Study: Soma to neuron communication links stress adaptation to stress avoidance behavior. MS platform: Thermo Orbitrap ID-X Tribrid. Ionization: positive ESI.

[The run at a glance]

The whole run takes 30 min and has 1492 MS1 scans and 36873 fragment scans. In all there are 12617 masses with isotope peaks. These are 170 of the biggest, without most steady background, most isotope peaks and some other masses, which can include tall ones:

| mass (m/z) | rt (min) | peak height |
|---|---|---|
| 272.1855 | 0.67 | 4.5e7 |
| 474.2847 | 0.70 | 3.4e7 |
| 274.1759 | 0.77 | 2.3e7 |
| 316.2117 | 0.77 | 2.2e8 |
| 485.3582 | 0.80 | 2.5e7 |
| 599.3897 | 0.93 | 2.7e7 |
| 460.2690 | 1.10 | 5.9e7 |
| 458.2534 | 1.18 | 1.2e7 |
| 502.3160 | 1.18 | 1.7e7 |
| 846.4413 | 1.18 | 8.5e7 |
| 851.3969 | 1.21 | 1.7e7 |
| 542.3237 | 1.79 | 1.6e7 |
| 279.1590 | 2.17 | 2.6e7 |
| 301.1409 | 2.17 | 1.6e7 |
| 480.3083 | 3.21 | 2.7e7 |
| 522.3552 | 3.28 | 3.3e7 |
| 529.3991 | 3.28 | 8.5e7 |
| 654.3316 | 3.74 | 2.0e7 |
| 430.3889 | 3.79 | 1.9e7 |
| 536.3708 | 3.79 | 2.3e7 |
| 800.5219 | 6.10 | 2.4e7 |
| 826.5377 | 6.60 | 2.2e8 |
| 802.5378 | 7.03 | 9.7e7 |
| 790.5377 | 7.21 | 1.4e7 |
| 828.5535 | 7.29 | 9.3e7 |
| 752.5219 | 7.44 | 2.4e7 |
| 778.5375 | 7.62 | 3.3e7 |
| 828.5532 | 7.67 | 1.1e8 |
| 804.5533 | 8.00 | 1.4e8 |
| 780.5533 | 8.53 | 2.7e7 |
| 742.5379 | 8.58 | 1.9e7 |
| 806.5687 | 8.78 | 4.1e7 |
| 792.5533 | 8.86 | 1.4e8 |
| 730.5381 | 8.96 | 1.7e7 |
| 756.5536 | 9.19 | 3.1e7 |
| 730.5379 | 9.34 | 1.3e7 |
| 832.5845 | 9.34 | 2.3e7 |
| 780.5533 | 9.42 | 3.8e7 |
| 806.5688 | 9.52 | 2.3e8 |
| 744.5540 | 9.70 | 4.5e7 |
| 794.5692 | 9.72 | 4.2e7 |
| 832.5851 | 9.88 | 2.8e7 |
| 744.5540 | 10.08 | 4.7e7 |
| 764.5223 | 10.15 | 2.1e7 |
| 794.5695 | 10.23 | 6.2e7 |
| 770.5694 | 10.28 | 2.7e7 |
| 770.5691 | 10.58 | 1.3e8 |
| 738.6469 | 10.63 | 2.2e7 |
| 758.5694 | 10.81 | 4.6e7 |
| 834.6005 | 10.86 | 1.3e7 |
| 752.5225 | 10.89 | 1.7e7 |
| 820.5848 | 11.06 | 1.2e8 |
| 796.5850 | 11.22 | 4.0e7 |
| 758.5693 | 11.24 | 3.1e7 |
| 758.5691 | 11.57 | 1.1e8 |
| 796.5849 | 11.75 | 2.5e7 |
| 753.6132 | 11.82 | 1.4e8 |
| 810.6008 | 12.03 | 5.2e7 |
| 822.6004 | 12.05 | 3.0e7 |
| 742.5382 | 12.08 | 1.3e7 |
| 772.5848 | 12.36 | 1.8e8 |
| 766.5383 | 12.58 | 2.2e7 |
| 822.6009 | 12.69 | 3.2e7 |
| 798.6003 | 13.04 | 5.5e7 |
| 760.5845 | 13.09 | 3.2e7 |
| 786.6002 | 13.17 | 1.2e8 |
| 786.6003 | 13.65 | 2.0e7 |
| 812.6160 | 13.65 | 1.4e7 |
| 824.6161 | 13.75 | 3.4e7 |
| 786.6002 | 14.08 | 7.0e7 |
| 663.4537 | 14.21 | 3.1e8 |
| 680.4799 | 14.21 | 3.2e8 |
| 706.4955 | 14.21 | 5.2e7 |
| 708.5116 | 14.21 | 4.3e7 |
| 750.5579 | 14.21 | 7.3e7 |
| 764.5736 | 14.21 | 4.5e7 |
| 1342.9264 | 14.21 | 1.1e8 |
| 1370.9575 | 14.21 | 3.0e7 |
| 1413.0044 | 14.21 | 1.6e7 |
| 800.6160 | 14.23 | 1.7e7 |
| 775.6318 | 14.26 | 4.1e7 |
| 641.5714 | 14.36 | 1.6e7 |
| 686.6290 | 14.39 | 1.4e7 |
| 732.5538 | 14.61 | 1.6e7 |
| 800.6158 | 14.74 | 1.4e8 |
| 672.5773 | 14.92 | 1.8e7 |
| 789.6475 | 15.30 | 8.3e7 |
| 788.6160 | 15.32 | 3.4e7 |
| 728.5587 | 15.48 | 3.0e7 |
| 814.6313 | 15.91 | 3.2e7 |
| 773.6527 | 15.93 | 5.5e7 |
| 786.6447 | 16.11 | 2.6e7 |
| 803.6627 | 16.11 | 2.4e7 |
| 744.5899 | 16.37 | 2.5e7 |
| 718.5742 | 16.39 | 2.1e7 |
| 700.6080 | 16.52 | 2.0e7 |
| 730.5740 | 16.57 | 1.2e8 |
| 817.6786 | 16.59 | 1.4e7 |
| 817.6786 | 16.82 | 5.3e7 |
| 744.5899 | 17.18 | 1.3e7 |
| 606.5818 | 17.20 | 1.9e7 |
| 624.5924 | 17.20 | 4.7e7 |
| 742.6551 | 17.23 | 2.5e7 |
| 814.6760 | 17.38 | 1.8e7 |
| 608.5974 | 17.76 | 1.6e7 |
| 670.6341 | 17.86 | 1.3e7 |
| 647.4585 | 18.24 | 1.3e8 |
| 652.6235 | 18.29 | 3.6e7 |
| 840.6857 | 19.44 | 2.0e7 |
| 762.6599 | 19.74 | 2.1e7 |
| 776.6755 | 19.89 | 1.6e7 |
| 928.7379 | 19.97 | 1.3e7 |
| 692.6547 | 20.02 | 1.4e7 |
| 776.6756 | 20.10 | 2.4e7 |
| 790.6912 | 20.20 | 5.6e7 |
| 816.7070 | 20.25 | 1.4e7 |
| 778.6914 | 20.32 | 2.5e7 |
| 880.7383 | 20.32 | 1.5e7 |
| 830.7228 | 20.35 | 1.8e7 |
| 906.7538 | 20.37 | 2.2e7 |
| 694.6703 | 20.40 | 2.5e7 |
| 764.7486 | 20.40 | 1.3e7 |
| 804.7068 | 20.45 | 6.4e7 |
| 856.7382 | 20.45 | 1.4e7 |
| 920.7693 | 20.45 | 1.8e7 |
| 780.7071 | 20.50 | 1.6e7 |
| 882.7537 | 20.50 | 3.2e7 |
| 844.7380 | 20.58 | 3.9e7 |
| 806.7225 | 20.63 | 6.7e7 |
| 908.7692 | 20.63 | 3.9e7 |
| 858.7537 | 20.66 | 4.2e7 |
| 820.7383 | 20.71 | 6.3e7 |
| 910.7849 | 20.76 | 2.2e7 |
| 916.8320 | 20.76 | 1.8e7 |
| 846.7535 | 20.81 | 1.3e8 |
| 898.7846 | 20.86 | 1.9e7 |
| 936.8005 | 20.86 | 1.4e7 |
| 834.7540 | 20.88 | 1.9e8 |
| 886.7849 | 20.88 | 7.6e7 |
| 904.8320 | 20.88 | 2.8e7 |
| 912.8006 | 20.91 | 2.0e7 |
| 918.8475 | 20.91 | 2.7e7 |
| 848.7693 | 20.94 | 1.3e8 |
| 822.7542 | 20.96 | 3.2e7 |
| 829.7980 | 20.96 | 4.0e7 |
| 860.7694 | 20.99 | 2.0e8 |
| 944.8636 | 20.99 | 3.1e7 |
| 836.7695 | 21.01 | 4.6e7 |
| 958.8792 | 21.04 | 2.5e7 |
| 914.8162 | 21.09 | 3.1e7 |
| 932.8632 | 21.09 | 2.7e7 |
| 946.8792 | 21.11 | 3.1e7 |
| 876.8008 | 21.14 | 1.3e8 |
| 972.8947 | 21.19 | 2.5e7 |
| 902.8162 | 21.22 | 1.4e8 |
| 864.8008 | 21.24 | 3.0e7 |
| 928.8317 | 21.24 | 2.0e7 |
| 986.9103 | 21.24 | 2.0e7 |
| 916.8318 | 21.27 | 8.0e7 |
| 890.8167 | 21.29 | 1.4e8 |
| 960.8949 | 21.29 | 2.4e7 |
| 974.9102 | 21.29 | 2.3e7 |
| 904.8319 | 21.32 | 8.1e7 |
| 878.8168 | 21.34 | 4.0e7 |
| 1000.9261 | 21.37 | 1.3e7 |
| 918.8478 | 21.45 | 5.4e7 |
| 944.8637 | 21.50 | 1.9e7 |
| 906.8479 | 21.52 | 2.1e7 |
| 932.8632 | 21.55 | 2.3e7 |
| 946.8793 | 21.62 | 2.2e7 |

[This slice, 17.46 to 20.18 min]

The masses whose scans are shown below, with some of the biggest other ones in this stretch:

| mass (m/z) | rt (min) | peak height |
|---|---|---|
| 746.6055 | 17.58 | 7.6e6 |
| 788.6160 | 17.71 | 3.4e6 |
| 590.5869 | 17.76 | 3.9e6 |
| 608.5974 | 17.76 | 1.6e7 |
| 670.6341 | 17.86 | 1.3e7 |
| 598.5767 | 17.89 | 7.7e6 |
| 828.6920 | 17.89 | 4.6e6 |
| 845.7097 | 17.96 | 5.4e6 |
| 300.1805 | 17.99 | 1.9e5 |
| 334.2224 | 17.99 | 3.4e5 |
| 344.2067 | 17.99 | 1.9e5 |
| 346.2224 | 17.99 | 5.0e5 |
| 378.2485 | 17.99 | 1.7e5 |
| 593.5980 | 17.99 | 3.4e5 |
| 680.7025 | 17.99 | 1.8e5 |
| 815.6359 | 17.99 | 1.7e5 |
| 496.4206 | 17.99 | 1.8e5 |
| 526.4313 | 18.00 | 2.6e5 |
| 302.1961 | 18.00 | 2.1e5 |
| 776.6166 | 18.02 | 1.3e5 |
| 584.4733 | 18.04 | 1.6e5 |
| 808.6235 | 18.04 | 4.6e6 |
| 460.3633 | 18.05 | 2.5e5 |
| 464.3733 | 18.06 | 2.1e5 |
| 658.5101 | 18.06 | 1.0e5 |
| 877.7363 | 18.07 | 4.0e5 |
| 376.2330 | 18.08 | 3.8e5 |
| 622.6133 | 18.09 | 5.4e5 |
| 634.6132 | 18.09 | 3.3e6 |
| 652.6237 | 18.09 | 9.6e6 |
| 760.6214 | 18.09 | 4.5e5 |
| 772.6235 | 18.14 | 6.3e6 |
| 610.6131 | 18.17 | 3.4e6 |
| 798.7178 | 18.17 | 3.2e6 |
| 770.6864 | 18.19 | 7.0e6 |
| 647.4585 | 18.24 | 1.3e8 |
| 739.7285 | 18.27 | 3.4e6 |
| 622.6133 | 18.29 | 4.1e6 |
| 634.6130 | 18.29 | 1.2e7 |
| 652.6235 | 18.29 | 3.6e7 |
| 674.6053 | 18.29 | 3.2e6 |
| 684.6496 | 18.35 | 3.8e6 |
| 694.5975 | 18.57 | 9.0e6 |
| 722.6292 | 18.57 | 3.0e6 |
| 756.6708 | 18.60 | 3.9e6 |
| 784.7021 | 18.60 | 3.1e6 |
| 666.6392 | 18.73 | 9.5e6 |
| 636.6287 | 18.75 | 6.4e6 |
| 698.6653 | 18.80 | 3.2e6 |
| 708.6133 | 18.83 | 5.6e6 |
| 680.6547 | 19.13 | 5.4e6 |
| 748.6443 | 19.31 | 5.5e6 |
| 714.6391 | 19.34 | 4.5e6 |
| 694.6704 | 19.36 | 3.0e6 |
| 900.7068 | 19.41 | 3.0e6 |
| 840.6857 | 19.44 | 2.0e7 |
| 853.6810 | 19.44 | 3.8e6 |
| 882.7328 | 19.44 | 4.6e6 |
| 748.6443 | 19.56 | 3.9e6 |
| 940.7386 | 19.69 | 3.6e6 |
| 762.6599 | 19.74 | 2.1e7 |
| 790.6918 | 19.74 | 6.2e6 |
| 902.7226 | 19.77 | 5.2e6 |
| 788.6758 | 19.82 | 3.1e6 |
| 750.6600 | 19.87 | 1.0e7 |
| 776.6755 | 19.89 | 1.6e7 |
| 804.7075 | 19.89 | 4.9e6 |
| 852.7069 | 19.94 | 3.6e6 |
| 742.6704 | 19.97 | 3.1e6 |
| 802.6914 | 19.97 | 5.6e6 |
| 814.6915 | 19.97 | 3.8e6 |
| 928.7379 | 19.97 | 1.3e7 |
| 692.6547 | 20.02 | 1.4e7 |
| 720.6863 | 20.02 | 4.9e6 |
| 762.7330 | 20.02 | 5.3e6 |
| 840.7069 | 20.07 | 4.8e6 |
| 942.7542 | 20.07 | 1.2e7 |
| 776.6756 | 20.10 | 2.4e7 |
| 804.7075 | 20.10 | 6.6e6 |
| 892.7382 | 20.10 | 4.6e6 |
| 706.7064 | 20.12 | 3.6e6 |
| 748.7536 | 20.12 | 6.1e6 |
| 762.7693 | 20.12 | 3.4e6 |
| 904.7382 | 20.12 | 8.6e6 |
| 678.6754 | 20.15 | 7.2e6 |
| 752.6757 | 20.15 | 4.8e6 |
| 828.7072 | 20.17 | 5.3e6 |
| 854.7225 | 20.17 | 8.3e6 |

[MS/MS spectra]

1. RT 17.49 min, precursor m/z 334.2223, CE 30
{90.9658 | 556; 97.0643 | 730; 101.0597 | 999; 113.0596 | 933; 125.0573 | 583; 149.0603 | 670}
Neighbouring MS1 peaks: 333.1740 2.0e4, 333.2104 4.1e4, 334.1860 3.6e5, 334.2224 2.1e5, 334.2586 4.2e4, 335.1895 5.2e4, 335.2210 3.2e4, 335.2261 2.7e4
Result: Tentative composition C16H32NO6+. This scan alone may not settle the call. Confidence 0.88. The spectrum may be mixed.
Assigned peaks:
  97.0643 = C6H9O+
  101.0597 = C5H9O2+
  113.0596 = C6H9O2+
  149.0603 = C9H9O2+

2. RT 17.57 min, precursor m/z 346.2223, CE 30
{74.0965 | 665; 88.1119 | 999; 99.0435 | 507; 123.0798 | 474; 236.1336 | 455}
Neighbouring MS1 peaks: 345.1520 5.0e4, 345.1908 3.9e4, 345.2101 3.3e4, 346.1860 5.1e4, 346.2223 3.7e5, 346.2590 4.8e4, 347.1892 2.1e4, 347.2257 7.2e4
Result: Tentative composition C17H32NO6+. Confidence 0.90.
Assigned peaks:
  74.0965 = C4H12N+
  88.1119 = C5H14N+
  99.0435 = C5H7O2+
  123.0798 = C8H11O+

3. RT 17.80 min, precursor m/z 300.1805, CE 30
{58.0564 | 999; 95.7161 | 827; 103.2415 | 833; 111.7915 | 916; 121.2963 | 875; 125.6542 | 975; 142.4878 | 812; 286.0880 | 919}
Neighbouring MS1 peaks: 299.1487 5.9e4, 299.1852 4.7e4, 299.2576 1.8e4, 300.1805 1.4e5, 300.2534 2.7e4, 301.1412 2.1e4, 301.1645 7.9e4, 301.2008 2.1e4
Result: Tentative composition C15H26NO5+. This scan alone may not settle the call. Much of the strong signal is not assigned to this ion.

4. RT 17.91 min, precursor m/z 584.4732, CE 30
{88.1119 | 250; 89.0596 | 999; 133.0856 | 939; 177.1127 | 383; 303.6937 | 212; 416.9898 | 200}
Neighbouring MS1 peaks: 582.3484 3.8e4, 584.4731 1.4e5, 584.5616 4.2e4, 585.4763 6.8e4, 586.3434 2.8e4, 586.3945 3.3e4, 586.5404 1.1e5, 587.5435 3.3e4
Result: Composition C30H66NO9+; not identified further. Confidence 0.97. Likely class: Organooxygen compounds.
Assigned peaks:
  89.0596 = C4H9O2+
  133.0856 = C6H13O3+
  177.1127 = C8H17O4+

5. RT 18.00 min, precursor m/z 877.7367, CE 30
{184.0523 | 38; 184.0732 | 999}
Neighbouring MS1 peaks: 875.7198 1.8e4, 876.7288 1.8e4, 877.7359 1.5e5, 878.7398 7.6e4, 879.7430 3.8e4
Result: Probably PC 41:0, C49H98NO8P, as [M+NH4]+. Confidence 0.82.
Assigned peaks:
  184.0732 = C5H15NO4P+

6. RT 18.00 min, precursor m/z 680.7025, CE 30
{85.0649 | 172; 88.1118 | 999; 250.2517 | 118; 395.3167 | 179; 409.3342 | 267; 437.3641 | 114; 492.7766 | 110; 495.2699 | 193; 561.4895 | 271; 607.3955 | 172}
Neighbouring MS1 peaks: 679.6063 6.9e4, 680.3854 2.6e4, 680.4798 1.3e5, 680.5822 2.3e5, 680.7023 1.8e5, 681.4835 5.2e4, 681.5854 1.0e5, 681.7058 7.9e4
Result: Fragments with one fitting formula: 88.1118 C5H14N+, 85.0649 C5H9O+. Formula candidates: C43H90N3O2+, score 0.14. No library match. The spectrum may be mixed.

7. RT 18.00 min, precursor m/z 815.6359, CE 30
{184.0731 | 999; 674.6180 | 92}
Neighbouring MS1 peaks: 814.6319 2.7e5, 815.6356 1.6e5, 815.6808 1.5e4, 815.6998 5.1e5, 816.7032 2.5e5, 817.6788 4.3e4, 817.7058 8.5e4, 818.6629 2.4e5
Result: Composition C46H89NO8P+; not identified further. Confidence 0.94. Likely class: Glycerophospholipids. What was isolated is the M+1 isotope of that ion. The spectrum may be mixed.

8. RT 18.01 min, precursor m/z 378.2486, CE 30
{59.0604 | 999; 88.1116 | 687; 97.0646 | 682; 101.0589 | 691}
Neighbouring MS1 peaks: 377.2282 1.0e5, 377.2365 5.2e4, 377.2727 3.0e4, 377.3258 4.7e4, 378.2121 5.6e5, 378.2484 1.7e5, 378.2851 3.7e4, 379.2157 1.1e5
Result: Tentative composition C18H36NO7+. This scan alone may not settle the call. Confidence 0.83. The spectrum may be mixed.
Assigned peaks:
  88.1116 = C5H14N+
  97.0646 = C6H9O+
  101.0589 = C5H9O2+

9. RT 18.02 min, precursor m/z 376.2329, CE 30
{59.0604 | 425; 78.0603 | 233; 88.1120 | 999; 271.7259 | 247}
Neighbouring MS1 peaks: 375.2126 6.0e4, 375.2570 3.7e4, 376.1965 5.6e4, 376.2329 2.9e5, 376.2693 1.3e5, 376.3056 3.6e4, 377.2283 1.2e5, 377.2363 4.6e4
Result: Tentative composition C18H34NO7+. Another ion of the same compound would help confirm this. Confidence 0.60.
Assigned peaks:
  88.1120 = C5H14N+

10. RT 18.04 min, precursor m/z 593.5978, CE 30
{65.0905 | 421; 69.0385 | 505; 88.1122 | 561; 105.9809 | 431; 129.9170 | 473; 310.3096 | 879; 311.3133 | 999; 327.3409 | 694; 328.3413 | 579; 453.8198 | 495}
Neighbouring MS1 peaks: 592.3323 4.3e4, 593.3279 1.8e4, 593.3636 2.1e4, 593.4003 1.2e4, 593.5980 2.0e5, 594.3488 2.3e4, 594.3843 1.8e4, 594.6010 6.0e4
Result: Tentative composition C38H77N2O2+. Much of the strong signal is not assigned to this ion.

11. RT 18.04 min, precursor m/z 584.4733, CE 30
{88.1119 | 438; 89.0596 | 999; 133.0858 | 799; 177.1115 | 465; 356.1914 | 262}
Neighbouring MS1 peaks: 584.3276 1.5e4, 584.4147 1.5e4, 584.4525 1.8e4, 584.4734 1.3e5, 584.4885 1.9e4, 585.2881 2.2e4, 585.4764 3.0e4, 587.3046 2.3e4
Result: Tentative composition C30H66NO9+. Confidence 0.82.
Assigned peaks:
  89.0596 = C4H9O2+
  133.0858 = C6H13O3+
  177.1115 = C8H17O4+

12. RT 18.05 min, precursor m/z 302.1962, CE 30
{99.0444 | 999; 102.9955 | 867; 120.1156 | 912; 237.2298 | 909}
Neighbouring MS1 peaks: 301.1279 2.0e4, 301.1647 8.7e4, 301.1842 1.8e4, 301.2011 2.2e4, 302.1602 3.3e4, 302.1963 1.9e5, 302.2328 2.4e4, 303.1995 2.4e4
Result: Tentative composition C15H28NO5+. Much of the strong signal is not assigned to this ion.

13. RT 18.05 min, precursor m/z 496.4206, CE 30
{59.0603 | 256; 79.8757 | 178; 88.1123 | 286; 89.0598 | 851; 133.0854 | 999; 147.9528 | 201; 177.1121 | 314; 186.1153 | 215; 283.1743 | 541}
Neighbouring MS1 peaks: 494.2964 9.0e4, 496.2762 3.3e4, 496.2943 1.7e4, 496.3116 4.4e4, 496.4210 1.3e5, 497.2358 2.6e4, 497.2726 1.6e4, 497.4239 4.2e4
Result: Composition C26H58NO7+; not identified further. Confidence 0.92.
Assigned peaks:
  283.1743 = C12H27O7+

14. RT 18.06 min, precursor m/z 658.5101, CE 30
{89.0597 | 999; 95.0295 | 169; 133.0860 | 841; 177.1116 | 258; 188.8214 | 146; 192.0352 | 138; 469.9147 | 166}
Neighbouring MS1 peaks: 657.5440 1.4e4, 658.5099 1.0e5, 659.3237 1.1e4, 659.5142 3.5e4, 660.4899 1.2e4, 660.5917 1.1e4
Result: Ion C33H72NO11+, likely [M+NH4]+ of C33H68O11; structure open. Confidence 0.92. Likely class: Organooxygen compounds.
Assigned peaks:
  89.0597 = C4H9O2+
  133.0860 = C6H13O3+
  177.1116 = C8H17O4+

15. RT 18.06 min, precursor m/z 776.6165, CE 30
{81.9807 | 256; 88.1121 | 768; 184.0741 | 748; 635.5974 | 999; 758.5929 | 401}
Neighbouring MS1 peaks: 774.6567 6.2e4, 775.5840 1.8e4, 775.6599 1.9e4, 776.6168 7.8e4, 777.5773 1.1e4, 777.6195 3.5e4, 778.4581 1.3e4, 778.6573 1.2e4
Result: Composition C43H87NO8P+; not identified further. Confidence 0.98. Likely class: Glycerophospholipids.
Assigned peaks:
  88.1121 = C5H14N+
  635.5974 = C41H79O4+

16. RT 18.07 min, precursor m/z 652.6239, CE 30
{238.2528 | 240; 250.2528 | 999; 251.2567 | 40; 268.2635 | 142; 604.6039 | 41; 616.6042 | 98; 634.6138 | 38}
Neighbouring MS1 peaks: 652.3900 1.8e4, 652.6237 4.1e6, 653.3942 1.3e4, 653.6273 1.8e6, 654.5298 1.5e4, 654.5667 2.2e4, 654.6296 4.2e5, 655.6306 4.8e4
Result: Ion C41H82NO4+, likely [M+H]+ of C41H81NO4; structure open. Confidence 0.99.
Assigned peaks:
  238.2528 = C16H32N+
  250.2528 = C17H32N+
  268.2635 = C17H34NO+

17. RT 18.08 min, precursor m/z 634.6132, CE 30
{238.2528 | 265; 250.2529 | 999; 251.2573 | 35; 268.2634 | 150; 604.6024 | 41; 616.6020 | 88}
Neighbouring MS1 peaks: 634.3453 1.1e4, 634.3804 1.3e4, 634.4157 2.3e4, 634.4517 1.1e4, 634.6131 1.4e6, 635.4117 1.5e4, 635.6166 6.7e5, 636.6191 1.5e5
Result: Comes out with scan 16, and the two masses fit one molecule, C41H81NO4, as [M+H]+ there and [M+H-H2O]+ here. So this ion is probably C41H80NO3+.
Assigned peaks:
  238.2528 = C16H32N+
  250.2529 = C17H32N+
  268.2634 = C17H34NO+
  604.6024 = C40H78NO2+
  616.6020 = C41H78NO2+

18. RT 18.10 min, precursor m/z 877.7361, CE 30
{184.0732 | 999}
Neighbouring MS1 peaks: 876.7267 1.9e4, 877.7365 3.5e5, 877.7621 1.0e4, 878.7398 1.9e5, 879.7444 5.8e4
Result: Composition C49H102N2O8P+; not identified further. Confidence 0.97.
Assigned peaks:
  184.0732 = C5H15NO4P+

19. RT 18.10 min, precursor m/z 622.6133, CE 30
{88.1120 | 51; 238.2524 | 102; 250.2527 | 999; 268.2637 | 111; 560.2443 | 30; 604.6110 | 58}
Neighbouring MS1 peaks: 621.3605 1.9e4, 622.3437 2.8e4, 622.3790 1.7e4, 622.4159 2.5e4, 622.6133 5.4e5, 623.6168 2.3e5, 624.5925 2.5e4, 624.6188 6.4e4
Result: Ion C40H80NO3+, likely [M+H]+ of C40H79NO3; structure open. Confidence 0.99.
Assigned peaks:
  88.1120 = C5H14N+
  238.2524 = C16H32N+
  250.2527 = C17H32N+
  268.2637 = C17H34NO+

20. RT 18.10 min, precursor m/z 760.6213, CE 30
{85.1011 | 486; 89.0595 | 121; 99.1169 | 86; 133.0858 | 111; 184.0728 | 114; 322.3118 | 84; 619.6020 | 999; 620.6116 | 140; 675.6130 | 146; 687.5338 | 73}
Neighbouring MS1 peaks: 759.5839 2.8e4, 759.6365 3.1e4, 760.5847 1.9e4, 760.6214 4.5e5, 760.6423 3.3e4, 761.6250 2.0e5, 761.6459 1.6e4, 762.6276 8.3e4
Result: Composition C43H87NO7P+; not identified further. Confidence 0.97. Likely class: Glycerophospholipids.
Assigned peaks:
  85.1011 = C6H13+
  99.1169 = C7H15+
  184.0728 = C5H15NO4P+
  619.6020 = C41H79O3+

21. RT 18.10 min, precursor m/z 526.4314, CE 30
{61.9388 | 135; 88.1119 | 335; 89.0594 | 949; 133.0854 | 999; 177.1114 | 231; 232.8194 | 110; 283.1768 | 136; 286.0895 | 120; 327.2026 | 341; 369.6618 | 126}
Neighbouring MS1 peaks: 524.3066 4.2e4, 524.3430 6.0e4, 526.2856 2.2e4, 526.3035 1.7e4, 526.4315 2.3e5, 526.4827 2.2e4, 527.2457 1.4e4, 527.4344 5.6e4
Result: Composition C27H60NO8+; not identified further. Confidence 0.94. Likely class: Organooxygen compounds.

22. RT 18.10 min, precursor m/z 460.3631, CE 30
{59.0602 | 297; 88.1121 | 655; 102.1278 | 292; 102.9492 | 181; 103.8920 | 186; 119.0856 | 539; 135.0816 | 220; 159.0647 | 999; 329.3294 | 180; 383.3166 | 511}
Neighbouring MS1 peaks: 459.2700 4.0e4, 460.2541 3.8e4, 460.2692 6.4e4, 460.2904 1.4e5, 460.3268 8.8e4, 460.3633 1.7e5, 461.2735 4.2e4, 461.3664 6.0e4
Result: Composition C25H50NO6+; not identified further. Confidence 0.96.
Assigned peaks:
  119.0856 = C9H11+
  159.0647 = C7H11O4+

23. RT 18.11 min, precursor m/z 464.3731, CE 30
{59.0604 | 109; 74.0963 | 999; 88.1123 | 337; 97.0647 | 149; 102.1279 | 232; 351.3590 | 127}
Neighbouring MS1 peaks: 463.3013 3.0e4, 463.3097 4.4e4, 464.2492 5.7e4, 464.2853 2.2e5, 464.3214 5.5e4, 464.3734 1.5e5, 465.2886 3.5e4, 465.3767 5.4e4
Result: Composition C28H50NO4+; not identified further. Confidence 0.98.
Assigned peaks:
  74.0963 = C4H12N+
  88.1123 = C5H14N+
  97.0647 = C6H9O+
  102.1279 = C6H16N+

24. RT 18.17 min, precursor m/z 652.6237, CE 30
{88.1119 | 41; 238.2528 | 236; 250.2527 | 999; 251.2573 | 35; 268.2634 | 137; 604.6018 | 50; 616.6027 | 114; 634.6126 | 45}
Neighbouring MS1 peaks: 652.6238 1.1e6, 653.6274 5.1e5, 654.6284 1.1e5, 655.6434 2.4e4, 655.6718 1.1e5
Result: Ion C41H82NO4+, likely [M+H]+ of C41H81NO4; structure open. Confidence 0.99. Likely class: Sphingolipids.
Assigned peaks:
  88.1119 = C5H14N+
  238.2528 = C16H32N+
  250.2527 = C17H32N+
  268.2634 = C17H34NO+
  604.6018 = C40H78NO2+
  616.6027 = C41H78NO2+
  634.6126 = C41H80NO3+

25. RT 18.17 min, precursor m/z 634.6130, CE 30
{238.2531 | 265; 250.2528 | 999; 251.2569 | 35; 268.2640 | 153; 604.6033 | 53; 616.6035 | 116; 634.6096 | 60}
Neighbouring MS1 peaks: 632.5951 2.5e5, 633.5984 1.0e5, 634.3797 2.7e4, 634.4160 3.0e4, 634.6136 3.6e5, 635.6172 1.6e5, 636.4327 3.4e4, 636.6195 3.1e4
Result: Appears at about the same time as scan 16, and the two masses fit one molecule, C41H81NO4, as [M+H]+ there and [M+H-H2O]+ here. The ion is then C41H80NO3+.
Assigned peaks:
  238.2531 = C16H32N+
  250.2528 = C17H32N+
  268.2640 = C17H34NO+
  604.6033 = C40H78NO2+
  634.6096 = C41H80NO3+ (precursor)

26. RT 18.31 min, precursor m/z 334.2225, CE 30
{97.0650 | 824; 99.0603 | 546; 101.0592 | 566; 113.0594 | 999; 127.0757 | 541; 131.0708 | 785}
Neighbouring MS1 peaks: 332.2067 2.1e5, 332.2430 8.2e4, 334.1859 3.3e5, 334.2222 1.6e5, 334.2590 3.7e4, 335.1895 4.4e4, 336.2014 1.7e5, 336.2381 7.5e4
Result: Composition C16H32NO6+; not identified further. Confidence 0.95.
Assigned peaks:
  97.0650 = C6H9O+
  101.0592 = C5H9O2+
  113.0594 = C6H9O2+
  127.0757 = C7H11O2+
  131.0708 = C6H11O3+

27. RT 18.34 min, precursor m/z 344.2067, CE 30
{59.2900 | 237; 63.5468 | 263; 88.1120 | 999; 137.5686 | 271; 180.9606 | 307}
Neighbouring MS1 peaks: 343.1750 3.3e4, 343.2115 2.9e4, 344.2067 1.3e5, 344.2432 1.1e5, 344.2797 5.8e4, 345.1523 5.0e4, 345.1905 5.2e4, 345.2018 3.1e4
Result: Tentative composition C17H30NO6+. Another ion of the same compound would help confirm this. Much of the strong signal is not assigned to this ion. The spectrum may be mixed.

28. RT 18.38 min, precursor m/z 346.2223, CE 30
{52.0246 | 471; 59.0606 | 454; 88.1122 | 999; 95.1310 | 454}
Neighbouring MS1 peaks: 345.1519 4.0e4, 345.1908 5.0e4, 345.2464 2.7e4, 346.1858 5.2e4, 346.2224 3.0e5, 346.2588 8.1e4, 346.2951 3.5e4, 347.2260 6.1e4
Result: Tentative composition C17H32NO6+. Much of the strong signal is not assigned to this ion.

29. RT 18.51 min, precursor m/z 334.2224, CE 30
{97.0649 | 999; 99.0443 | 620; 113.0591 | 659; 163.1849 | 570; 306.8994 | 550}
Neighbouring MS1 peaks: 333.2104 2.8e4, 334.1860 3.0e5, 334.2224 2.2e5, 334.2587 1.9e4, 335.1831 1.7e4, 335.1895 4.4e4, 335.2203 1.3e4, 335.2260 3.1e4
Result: Composition C16H32NO6+; not identified further. Confidence 0.93.
Candidates for C16H31NO6 [M+H]+, with the chance of each:
  CNC1C(C)OC(OC2C(C)OC(OC)CC2OC)CC1OC (0.10)
  not listed (0.90)
Assigned peaks:
  97.0649 = C6H9O+
  99.0443 = C5H7O2+
  113.0591 = C6H9O2+

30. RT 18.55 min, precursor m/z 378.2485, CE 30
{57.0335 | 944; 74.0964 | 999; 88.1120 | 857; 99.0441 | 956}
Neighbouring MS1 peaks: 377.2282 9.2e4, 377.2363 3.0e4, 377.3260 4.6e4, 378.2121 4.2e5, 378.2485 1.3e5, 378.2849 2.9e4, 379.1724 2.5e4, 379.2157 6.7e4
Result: Composition C18H36NO7+; not identified further. Confidence 0.93.
Assigned peaks:
  57.0335 = C3H5O+
  74.0964 = C4H12N+
  88.1120 = C5H14N+
  99.0441 = C5H7O2+

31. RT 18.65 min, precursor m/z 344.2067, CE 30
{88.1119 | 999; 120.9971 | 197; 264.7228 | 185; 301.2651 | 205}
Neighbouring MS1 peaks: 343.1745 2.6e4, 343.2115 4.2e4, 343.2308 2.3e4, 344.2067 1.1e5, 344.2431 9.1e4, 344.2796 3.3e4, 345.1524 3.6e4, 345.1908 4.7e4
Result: Tentative composition C17H30NO6+. Another ion of the same compound would help confirm this. Confidence 0.84. The spectrum may be mixed.
Assigned peaks:
  88.1119 = C5H14N+

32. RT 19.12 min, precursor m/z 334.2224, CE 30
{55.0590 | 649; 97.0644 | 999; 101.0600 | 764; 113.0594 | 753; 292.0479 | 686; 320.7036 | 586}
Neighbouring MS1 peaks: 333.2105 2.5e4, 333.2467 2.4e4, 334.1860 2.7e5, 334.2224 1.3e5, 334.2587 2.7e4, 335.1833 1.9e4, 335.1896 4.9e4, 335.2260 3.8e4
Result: Composition C16H32NO6+; not identified further. This scan alone may not settle the call. Confidence 0.91. The spectrum may be mixed.
Assigned peaks:
  97.0644 = C6H9O+
  101.0600 = C5H9O2+
  113.0594 = C6H9O2+

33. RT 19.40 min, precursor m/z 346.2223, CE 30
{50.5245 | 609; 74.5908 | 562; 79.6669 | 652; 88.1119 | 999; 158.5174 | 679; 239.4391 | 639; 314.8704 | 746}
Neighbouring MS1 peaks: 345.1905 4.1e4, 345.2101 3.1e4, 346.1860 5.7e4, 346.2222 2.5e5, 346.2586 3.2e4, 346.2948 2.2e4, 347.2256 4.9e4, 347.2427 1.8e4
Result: Tentative composition C17H32NO6+. This scan alone may not settle the call. Much of the strong signal is not assigned to this ion.

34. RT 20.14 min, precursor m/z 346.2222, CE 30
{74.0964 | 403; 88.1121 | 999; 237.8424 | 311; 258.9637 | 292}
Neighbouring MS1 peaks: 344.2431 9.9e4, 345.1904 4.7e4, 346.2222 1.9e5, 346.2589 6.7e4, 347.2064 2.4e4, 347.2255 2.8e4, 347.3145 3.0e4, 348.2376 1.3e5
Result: Tentative composition C17H32NO6+. Confidence 0.64.
Assigned peaks:
  74.0964 = C4H12N+
  88.1121 = C5H14N+

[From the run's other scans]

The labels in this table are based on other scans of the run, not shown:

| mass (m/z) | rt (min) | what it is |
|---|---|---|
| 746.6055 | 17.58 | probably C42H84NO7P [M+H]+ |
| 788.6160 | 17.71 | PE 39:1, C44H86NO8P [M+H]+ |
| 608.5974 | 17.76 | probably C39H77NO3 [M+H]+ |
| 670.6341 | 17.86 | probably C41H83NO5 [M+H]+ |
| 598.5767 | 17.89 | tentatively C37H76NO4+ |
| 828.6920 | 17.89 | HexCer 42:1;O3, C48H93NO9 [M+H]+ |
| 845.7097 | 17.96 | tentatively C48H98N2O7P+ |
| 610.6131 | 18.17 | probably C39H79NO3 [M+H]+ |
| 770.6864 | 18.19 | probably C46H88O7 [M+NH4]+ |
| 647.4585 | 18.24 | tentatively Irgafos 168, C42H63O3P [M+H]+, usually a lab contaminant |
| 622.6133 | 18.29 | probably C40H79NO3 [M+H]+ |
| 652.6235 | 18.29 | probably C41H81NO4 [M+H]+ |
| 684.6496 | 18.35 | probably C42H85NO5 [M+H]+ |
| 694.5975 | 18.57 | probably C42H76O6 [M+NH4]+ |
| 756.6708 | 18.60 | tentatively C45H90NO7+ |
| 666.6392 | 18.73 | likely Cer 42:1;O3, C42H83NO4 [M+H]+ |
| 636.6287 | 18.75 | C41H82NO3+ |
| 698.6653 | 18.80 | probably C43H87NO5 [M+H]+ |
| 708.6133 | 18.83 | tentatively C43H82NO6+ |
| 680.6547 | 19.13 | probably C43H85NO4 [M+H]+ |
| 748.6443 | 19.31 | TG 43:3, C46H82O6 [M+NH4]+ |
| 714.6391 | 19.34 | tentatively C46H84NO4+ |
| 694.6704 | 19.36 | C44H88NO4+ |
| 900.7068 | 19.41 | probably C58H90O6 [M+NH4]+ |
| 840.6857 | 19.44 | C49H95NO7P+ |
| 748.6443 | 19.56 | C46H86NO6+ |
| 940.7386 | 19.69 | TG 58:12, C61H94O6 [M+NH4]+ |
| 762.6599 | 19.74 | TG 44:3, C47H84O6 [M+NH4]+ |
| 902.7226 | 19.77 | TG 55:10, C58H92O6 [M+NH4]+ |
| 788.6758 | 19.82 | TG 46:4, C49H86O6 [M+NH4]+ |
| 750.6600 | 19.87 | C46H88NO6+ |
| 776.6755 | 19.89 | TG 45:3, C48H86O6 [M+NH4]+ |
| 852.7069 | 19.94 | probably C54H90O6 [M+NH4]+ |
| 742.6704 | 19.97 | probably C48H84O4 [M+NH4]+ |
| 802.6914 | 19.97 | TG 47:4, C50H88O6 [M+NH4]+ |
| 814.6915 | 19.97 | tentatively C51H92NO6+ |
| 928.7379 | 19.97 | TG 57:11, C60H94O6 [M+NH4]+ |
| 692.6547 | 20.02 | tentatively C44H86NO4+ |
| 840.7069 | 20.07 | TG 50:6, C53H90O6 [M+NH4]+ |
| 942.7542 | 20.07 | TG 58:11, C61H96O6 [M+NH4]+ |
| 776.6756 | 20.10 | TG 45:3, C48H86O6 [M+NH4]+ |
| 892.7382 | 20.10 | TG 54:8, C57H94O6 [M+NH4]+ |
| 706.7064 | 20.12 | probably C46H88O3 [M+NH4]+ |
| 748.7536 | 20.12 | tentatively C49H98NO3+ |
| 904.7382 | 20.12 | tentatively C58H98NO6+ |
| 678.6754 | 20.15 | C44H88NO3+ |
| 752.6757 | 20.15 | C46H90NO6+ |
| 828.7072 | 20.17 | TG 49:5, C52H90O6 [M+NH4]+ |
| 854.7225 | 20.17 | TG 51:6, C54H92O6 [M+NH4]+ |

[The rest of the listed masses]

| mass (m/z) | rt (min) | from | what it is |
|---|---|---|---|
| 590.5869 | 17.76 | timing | probably [M+H-H2O]+ of the molecule that gives 608.5974 (C39H77NO3) |
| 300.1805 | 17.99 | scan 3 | tentatively C15H26NO5+ (the spectrum may be mixed) |
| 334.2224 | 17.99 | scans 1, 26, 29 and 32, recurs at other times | tentatively C16H32NO6+ (the spectrum may be mixed) (perhaps background, or a peak's tail) |
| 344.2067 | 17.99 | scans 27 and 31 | tentatively C17H30NO6+ (the spectrum may be mixed) |
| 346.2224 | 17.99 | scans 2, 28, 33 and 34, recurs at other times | tentatively C17H32NO6+ (perhaps background, or a peak's tail) |
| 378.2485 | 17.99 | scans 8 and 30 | tentatively C18H36NO7+ (the spectrum may be mixed) |
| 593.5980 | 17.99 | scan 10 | tentatively C38H77N2O2+ (the spectrum may be mixed) |
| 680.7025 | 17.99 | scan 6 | not assigned |
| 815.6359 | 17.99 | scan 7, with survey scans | probably an isotope peak of 814.6317 |
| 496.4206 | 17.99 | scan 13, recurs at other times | C26H58NO7+ (perhaps background, or a peak's tail) |
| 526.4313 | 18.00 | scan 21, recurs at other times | C27H60NO8+ (perhaps background, or a peak's tail) |
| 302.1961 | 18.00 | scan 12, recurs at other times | tentatively C15H28NO5+ (the spectrum may be mixed) (perhaps background, or a peak's tail) |
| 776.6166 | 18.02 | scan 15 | C43H87NO8P+ |
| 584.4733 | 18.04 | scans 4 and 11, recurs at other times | C30H66NO9+ (perhaps background, or a peak's tail) |
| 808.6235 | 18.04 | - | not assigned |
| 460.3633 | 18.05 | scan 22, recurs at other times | C25H50NO6+ (perhaps background, or a peak's tail) |
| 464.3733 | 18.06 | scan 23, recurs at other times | C28H50NO4+ (perhaps background, or a peak's tail) |
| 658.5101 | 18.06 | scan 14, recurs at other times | probably C33H68O11 [M+NH4]+ (perhaps background, or a peak's tail) |
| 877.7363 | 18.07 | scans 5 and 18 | likely PC 41:0, C49H98NO8P [M+NH4]+ |
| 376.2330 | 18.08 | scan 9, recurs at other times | tentatively C18H34NO7+ (perhaps background, or a peak's tail) |
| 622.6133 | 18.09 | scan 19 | probably C40H79NO3 [M+H]+ |
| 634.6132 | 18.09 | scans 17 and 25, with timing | probably [M+H-H2O]+ of the molecule that gives 652.6237 (C41H81NO4) |
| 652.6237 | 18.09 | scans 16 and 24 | probably C41H81NO4 [M+H]+ |
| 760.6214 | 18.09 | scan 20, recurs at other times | C43H87NO7P+ (perhaps background, or a peak's tail) |
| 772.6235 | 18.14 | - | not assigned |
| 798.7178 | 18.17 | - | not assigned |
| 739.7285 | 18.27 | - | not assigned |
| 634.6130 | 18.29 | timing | probably [M+H-H2O]+ of the molecule that gives 652.6235 (C41H81NO4) |
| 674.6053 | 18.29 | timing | probably [M+Na]+ of the molecule that gives 652.6235 (C41H81NO4) |
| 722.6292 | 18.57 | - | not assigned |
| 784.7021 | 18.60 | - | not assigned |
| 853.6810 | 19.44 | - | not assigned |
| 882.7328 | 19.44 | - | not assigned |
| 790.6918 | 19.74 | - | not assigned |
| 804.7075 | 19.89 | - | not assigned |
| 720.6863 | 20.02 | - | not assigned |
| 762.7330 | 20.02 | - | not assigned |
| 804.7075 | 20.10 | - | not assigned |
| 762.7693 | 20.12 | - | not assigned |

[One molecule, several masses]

- At 17.76 min, 2 masses probably come from one molecule, C39H77NO3: 608.5974 [M+H]+ and 590.5869 [M+H-H2O]+.
- At 18.09 min, 2 masses probably come from one molecule, C41H81NO4: 652.6237 [M+H]+ and 634.6132 [M+H-H2O]+.
- At 18.29 min, 3 masses probably come from one molecule, C41H81NO4: 652.6235 [M+H]+, 674.6053 [M+Na]+ and 634.6130 [M+H-H2O]+.